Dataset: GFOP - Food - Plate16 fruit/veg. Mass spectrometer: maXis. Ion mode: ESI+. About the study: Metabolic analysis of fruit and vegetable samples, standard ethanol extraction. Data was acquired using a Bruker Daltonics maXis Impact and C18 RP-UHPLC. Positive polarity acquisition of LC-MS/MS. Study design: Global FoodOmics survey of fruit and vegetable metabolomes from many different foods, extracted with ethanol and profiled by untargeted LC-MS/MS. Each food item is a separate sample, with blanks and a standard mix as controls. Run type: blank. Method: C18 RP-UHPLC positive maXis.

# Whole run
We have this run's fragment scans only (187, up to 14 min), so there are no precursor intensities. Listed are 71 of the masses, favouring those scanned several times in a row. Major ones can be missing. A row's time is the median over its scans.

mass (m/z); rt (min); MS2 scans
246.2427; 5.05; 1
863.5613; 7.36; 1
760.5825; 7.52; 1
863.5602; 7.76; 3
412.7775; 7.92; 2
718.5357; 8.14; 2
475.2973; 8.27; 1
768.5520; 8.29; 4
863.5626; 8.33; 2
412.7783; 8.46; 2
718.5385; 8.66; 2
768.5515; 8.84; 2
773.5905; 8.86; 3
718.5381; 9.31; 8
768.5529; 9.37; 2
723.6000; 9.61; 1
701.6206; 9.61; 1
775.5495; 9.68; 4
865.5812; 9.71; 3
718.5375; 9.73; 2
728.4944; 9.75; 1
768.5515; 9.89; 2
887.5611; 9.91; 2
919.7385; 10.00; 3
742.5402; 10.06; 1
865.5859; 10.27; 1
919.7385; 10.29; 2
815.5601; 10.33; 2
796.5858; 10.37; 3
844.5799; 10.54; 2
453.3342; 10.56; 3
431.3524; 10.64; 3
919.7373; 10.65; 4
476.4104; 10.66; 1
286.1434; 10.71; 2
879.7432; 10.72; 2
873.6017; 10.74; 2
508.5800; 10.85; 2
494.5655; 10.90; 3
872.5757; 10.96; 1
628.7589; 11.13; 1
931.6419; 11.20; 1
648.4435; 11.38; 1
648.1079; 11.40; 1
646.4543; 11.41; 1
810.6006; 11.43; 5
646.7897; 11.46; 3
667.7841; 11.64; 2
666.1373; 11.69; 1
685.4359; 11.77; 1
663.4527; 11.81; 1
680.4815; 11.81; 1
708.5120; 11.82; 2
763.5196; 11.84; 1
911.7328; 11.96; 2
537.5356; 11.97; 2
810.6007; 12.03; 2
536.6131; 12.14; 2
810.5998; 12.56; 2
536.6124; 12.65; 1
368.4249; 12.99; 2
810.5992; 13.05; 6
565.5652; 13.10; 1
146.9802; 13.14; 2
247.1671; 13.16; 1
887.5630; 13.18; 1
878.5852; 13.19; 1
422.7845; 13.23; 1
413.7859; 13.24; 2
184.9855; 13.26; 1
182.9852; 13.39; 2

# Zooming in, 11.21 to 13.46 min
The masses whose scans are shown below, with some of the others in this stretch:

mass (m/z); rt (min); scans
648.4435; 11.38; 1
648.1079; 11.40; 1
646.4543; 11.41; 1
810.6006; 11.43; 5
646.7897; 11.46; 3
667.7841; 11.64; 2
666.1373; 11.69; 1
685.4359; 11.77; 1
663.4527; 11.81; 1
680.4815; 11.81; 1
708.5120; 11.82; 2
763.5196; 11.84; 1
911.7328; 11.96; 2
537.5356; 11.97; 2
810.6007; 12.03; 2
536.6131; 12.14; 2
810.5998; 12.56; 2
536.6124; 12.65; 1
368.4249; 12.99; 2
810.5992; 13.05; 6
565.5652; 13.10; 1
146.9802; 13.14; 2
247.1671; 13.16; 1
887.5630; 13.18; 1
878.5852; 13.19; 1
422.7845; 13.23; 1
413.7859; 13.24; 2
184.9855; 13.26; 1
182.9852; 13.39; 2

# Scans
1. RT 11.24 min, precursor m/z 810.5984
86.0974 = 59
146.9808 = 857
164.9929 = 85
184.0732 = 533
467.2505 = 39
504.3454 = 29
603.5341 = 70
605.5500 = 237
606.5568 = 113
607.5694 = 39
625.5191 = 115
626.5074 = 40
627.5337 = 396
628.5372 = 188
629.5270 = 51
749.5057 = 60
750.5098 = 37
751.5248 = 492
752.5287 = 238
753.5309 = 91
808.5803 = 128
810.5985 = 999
Composition C44H86NNaO8P+; not identified further. Class: Glycerophospholipids.
Peak formulas, by exact mass:
146.9808 C2H5NaO4P+
164.9929 C2H7NaO5P+
467.2505 C23H41NaO6P+
751.5248 C41H77NaO8P+ loss of C3H9N
810.5985 C44H86NNaO8P+ precursor

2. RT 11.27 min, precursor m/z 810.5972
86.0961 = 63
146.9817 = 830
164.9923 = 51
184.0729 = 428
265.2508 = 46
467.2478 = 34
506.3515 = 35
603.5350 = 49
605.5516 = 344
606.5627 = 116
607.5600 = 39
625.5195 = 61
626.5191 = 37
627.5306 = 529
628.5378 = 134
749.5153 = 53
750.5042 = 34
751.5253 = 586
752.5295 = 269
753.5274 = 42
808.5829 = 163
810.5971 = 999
Composition C44H86NNaO8P+; not identified further. This scan alone may not settle the call.
Peak formulas, by exact mass:
86.0961 C5H12N+
146.9817 C2H5NaO4P+
164.9923 C2H7NaO5P+
265.2508 C16H34NaO+
605.5516 C39H73O4+
606.5627 C42H72NO+
627.5306 C39H72NaO4+
628.5378 C35H76NNaO4P+
751.5253 C41H77NaO8P+ loss of C3H9N
810.5971 C44H86NNaO8P+ precursor

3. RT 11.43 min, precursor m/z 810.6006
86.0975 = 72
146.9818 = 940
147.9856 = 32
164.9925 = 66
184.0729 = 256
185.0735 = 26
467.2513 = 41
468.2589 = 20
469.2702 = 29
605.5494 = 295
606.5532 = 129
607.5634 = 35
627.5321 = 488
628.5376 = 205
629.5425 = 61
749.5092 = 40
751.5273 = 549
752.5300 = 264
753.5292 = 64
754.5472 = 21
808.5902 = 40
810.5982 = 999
Composition C44H86NNaO8P+; not identified further.
Peak formulas, by exact mass:
146.9818 C2H5NaO4P+
164.9925 C2H7NaO5P+
467.2513 C23H41NaO6P+
751.5273 C41H77NaO8P+ loss of C3H9N
810.5982 C44H86NNaO8P+ precursor

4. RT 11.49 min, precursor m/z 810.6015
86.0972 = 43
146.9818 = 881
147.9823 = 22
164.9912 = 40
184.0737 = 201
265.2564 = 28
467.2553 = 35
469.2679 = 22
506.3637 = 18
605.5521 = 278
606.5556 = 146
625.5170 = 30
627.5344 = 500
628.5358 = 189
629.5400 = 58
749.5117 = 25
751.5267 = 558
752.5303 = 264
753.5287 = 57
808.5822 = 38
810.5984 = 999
Composition C44H86NNaO8P+; not identified further. Class: Glycerophospholipids.
Peak formulas, by exact mass:
86.0972 C5H12N+
146.9818 C2H5NaO4P+
751.5267 C41H77NaO8P+ loss of C3H9N
810.5984 C44H86NNaO8P+ precursor

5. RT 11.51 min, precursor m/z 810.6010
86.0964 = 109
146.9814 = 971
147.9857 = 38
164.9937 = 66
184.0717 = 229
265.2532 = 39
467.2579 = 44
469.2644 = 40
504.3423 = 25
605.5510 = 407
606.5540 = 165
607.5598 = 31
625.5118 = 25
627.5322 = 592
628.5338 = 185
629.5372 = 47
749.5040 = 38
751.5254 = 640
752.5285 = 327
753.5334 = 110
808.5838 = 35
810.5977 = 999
Composition C44H86NNaO8P+; not identified further.
Peak formulas, by exact mass:
86.0964 C5H12N+
146.9814 C2H5NaO4P+
265.2532 C18H33O+
605.5510 C39H73O4+
751.5254 C41H77NaO8P+ loss of C3H9N
810.5977 C44H86NNaO8P+ precursor

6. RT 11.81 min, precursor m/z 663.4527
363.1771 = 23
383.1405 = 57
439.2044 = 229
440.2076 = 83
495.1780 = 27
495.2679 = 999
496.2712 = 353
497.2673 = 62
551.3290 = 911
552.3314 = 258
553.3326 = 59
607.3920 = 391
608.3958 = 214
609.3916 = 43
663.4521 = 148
Neutral formula C42H63O4P ([M+H]+); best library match Tris(2,4-di-tert-butylphenyl)phosphate, SMILES CC(C)(C)c1ccc(OP(=O)(Oc2ccc(C(C)(C)C)cc2C(C)(C)C)Oc2ccc(C(C)(C)C)cc2C(C)(C)C)c(C(C)(C)C)c1.
Peak formulas, by exact mass:
383.1405 C22H24O4P+
439.2044 C26H32O4P+
495.2679 C30H40O4P+
551.3290 C34H48O4P+
607.3920 C38H56O4P+ loss of C4H8
608.3958 C38H57O4P+•
663.4521 C42H64O4P+ precursor

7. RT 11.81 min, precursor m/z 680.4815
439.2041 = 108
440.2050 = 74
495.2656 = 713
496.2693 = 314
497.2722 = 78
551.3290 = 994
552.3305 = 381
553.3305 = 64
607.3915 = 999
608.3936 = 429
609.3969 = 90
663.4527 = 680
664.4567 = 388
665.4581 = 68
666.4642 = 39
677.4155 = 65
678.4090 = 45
Appears at about the same time as scan 6, and the two masses fit one molecule, C42H63O4P, as [M+H]+ there and [M+NH4]+ here. Likely Tris(2,4-di-tert-butylphenyl)phosphate, CC(C)(C)c1ccc(OP(=O)(Oc2ccc(C(C)(C)C)cc2C(C)(C)C)Oc2ccc(C(C)(C)C)cc2C(C)(C)C)c(C(C)(C)C)c1 (C42H63O4P, [M+NH4]+).
Peak formulas, by exact mass:
439.2041 C26H32O4P+
495.2656 C30H40O4P+
551.3290 C34H48O4P+
607.3915 C38H56O4P+ loss of C4H11N
663.4527 C42H64O4P+ loss of NH3
Ranked candidates for C42H63O4P [M+NH4]+:
Tris(2,4-di-tert-butylphenyl)phosphate, CC(C)(C)c1ccc(OP(=O)(Oc2ccc(C(C)(C)C)cc2C(C)(C)C)Oc2ccc(C(C)(C)C)cc2C(C)(C)C)c(C(C)(C)C)c1: 0.80
other: 0.20

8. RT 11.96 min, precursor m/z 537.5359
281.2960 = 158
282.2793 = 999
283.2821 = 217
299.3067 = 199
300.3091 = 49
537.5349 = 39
[M+H]+ of C34H68N2O2; a weak lead is N-[2-(hexadecanoylamino)ethyl]hexadecanamide, CCCCCCCCCCCCCCCC(=O)NCCNC(=O)CCCCCCCCCCCCCCC or something close to it.
Peak formulas, by exact mass:
281.2960 C18H37N2+
282.2793 C18H36NO+
299.3067 C18H39N2O+
537.5349 C34H69N2O2+ precursor

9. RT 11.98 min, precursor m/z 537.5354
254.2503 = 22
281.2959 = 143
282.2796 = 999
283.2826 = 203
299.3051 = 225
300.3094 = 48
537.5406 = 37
[M+H]+ of C34H68N2O2; a weak lead is N-[2-(hexadecanoylamino)ethyl]hexadecanamide, CCCCCCCCCCCCCCCC(=O)NCCNC(=O)CCCCCCCCCCCCCCC or something close to it.
Peak formulas, by exact mass:
281.2959 C18H37N2+
282.2796 C18H36NO+
299.3051 C18H39N2O+
537.5406 C34H69N2O2+ precursor

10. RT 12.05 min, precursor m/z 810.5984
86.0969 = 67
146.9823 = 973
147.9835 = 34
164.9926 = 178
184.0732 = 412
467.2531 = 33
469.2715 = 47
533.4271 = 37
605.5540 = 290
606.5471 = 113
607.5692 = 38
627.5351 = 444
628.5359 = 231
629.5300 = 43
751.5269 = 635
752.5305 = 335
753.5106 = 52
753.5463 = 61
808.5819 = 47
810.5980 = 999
Tentative: PC 36:1 (C44H86NO8P, [M+Na]+).
Peak formulas, by exact mass:
146.9823 C2H5NaO4P+
605.5540 C42H71NO+•
751.5269 C41H77NaO8P+ loss of C3H9N
810.5980 C44H86NNaO8P+ precursor

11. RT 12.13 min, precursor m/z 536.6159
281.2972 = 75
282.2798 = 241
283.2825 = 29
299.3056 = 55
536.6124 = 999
Tentative composition C37H78N+.

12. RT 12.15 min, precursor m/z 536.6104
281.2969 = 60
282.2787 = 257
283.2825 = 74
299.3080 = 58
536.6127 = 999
Tentative composition C37H78N+.

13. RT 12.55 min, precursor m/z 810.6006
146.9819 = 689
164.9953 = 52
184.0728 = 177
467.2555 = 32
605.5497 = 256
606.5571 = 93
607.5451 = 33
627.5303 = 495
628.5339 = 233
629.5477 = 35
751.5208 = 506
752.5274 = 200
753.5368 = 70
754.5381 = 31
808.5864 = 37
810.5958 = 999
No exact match. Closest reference: PC 34:1 ([M+Na]+ 782.5670), shifted by +28.0313 (+C2H4). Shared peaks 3, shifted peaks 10. That gives C44H86NO8P ([M+Na]+). Suggests C2H4 more (chain two carbons longer, or two methyls).
Peak formulas, by exact mass:
146.9819 C2H5NaO4P+
467.2555 C23H41NaO6P+
627.5303 C39H72NaO4+
810.5958 C44H86NNaO8P+ precursor

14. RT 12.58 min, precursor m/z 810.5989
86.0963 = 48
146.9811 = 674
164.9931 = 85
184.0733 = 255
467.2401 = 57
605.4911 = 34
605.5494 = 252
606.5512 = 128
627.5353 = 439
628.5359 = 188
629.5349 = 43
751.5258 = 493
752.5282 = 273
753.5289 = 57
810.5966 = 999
Composition C44H86NNaO8P+; not identified further.
Peak formulas, by exact mass:
86.0963 C5H12N+
146.9811 C2H5NaO4P+
164.9931 C2H7NaO5P+
751.5258 C41H77NaO8P+ loss of C3H9N
810.5966 C44H86NNaO8P+ precursor

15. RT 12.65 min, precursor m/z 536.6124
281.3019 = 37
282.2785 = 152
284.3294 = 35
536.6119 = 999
Tentative composition C37H78N+. This scan alone may not settle the call.

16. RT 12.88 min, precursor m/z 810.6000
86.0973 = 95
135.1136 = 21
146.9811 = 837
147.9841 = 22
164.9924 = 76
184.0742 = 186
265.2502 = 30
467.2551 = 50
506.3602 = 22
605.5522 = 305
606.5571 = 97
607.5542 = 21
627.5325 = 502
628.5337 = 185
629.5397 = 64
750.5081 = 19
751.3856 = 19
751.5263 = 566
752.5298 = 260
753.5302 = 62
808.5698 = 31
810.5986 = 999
Composition C44H86NNaO8P+; not identified further. Class: Glycerophospholipids.
Peak formulas, by exact mass:
86.0973 C5H12N+
146.9811 C2H5NaO4P+
164.9924 C2H7NaO5P+
467.2551 C23H41NaO6P+
751.5263 C41H77NaO8P+ loss of C3H9N
810.5986 C44H86NNaO8P+ precursor

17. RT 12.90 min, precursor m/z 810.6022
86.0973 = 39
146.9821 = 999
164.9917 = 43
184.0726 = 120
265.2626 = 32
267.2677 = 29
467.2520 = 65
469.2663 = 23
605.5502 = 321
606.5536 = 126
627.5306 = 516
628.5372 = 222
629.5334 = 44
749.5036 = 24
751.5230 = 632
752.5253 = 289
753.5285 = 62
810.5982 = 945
Composition C44H86NNaO8P+; not identified further.
Peak formulas, by exact mass:
146.9821 C2H5NaO4P+
164.9917 C2H7NaO5P+
467.2520 C23H41NaO6P+
627.5306 C39H72NaO4+
628.5372 C35H76NNaO4P+
751.5230 C41H77NaO8P+ loss of C3H9N
810.5982 C44H86NNaO8P+ precursor

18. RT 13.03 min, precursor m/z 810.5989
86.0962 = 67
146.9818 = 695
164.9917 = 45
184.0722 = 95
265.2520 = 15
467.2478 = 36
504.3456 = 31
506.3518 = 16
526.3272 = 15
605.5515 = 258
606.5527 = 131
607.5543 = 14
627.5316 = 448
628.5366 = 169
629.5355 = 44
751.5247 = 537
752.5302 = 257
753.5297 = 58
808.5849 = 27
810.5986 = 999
Composition C44H86NNaO8P+; not identified further. Class: Glycerophospholipids.
Peak formulas, by exact mass:
86.0962 C5H12N+
146.9818 C2H5NaO4P+
164.9917 C2H7NaO5P+
504.3456 C26H51NO6P+
605.5515 C39H73O4+
751.5247 C41H77NaO8P+ loss of C3H9N
810.5986 C44H86NNaO8P+ precursor

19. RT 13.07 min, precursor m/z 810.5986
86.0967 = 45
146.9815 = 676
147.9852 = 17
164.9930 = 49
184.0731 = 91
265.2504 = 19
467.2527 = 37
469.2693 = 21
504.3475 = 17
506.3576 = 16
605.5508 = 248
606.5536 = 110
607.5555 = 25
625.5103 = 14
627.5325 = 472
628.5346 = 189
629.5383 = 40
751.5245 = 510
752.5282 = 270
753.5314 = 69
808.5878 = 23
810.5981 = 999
Composition C44H86NNaO8P+; not identified further.
Peak formulas, by exact mass:
86.0967 C5H12N+
146.9815 C2H5NaO4P+
164.9930 C2H7NaO5P+
467.2527 C23H41NaO6P+
751.5245 C41H77NaO8P+ loss of C3H9N
810.5981 C44H86NNaO8P+ precursor

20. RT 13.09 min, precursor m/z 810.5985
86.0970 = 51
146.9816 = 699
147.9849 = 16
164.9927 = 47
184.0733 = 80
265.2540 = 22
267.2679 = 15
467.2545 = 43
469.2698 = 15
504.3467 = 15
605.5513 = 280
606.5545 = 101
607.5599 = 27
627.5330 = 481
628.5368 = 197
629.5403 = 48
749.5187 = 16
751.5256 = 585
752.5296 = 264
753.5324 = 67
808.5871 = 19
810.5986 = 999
Composition C44H86NNaO8P+; not identified further.
Peak formulas, by exact mass:
86.0970 C5H12N+
146.9816 C2H5NaO4P+
164.9927 C2H7NaO5P+
467.2545 C23H41NaO6P+
605.5513 C39H73O4+
751.5256 C41H77NaO8P+ loss of C3H9N
810.5986 C44H86NNaO8P+ precursor

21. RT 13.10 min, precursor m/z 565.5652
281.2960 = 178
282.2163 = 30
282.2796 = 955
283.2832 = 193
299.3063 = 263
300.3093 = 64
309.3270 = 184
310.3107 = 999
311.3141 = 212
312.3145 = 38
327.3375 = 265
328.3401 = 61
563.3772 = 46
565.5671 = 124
[M+H]+ of C36H72N2O2; a weak lead is N-[2-(hexadecanoylamino)ethyl]octadecanamide, CCCCCCCCCCCCCCCCCC(=O)NCCNC(=O)CCCCCCCCCCCCCCC or something close to it.
Peak formulas, by exact mass:
281.2960 C18H37N2+
282.2796 C18H36NO+
299.3063 C18H39N2O+
309.3270 C20H41N2+
310.3107 C20H40NO+
327.3375 C20H43N2O+
565.5671 C36H73N2O2+ precursor

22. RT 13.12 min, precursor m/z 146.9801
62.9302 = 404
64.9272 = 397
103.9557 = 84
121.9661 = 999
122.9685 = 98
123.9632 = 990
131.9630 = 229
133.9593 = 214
Likely inorganic or metal-containing ion.

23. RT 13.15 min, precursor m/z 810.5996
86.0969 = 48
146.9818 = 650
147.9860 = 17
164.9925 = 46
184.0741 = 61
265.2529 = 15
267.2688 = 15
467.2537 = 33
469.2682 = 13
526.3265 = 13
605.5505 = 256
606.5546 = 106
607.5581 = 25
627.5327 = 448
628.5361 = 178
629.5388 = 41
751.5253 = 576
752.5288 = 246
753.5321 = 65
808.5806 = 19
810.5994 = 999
Composition C44H86NNaO8P+; not identified further. Class: Glycerophospholipids.
Peak formulas, by exact mass:
86.0969 C5H12N+
146.9818 C2H5NaO4P+
164.9925 C2H7NaO5P+
467.2537 C23H41NaO6P+
751.5253 C41H77NaO8P+ loss of C3H9N
810.5994 C44H86NNaO8P+ precursor

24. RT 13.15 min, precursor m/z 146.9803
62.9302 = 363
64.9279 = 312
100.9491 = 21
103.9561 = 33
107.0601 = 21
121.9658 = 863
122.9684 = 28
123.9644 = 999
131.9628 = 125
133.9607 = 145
Likely inorganic or metal-containing ion.

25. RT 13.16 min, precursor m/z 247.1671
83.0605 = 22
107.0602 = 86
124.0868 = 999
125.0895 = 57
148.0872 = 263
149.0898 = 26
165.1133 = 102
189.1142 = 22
Tentative composition C12H19N6+.
Peak formulas, by exact mass:
107.0602 C6H7N2+
124.0868 C6H10N3+
148.0872 C8H10N3+ loss of C4H9N3
165.1133 C8H13N4+ loss of C4H6N2

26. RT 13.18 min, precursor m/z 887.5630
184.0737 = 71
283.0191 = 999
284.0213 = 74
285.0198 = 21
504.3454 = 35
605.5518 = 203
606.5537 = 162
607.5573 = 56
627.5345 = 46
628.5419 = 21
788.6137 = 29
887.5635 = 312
Ion C45H85NaO13P+, likely [M+Na]+ of C45H85O13P; structure open.
Peak formulas, by exact mass:
283.0191 C6H13NaO9P+
605.5518 C39H73O4+
887.5635 C45H85NaO13P+ precursor

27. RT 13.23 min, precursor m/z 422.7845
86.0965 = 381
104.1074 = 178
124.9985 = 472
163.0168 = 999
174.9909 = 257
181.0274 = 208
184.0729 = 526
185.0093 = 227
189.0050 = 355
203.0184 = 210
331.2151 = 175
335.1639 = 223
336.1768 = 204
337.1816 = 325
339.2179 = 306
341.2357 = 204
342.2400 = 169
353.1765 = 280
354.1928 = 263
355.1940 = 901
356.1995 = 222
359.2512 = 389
Formula: undetermined. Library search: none.

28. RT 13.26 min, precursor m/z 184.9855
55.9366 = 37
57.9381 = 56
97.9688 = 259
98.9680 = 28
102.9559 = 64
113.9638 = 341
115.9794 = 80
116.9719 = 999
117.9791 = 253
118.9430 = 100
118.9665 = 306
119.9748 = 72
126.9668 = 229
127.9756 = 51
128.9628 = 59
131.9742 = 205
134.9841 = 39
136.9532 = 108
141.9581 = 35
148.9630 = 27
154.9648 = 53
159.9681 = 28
Likely inorganic or metal-containing ion.

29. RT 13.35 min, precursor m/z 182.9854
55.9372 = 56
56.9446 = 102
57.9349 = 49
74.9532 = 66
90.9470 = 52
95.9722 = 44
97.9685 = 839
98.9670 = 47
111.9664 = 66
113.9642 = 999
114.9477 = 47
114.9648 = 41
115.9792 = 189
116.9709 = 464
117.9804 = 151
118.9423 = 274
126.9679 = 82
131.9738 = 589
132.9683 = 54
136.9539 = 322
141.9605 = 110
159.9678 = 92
Likely inorganic or metal-containing ion.

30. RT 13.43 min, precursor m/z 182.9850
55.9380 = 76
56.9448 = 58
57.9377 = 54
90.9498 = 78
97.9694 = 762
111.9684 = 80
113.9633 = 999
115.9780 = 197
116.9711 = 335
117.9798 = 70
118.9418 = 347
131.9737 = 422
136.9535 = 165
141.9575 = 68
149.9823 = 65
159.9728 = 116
Likely inorganic or metal-containing ion.

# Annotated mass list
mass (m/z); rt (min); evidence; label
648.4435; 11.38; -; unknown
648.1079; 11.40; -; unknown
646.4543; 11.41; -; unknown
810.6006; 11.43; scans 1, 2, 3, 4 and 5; C44H86NNaO8P+
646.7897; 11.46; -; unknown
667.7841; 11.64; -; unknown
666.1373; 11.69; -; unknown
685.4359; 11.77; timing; probably [M+Na]+ of the molecule that gives 663.4527 (putatively Tris(2,4-di-tert-butylphenyl)phosphate), usually a lab contaminant
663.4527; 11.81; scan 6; putatively Tris(2,4-di-tert-butylphenyl)phosphate, C42H63O4P [M+H]+, usually a lab contaminant
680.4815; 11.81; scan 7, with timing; probably [M+NH4]+ of the molecule that gives 663.4527 (putatively Tris(2,4-di-tert-butylphenyl)phosphate), usually a lab contaminant
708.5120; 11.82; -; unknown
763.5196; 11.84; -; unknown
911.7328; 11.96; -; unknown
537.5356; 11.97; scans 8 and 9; tentatively N-[2-(hexadecanoylamino)ethyl]hexadecanamide or an isomer, C34H68N2O2 [M+H]+, usually a lab contaminant
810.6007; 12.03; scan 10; tentatively PC 36:1 or an isomer, C44H86NO8P [M+Na]+
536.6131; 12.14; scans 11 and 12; tentatively C37H78N+
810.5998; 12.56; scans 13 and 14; probably C44H86NO8P [M+Na]+
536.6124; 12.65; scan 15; tentatively C37H78N+
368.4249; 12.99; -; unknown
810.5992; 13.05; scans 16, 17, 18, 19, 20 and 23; C44H86NNaO8P+
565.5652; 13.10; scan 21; tentatively N-[2-(hexadecanoylamino)ethyl]octadecanamide or an isomer, C36H72N2O2 [M+H]+, usually a lab contaminant
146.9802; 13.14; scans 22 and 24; probably an inorganic or metal-containing ion
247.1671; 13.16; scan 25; tentatively C12H19N6+
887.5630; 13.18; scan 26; probably C45H85O13P [M+Na]+
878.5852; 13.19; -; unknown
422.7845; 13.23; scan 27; unknown
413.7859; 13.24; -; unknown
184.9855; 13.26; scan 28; probably an inorganic or metal-containing ion
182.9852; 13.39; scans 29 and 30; probably an inorganic or metal-containing ion

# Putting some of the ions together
- At 11.81 min, 3 masses probably come from one molecule, putatively Tris(2,4-di-tert-butylphenyl)phosphate (C42H63O4P), usually a lab contaminant: 663.4527 [M+H]+, 685.4359 [M+Na]+ and 680.4815 [M+NH4]+.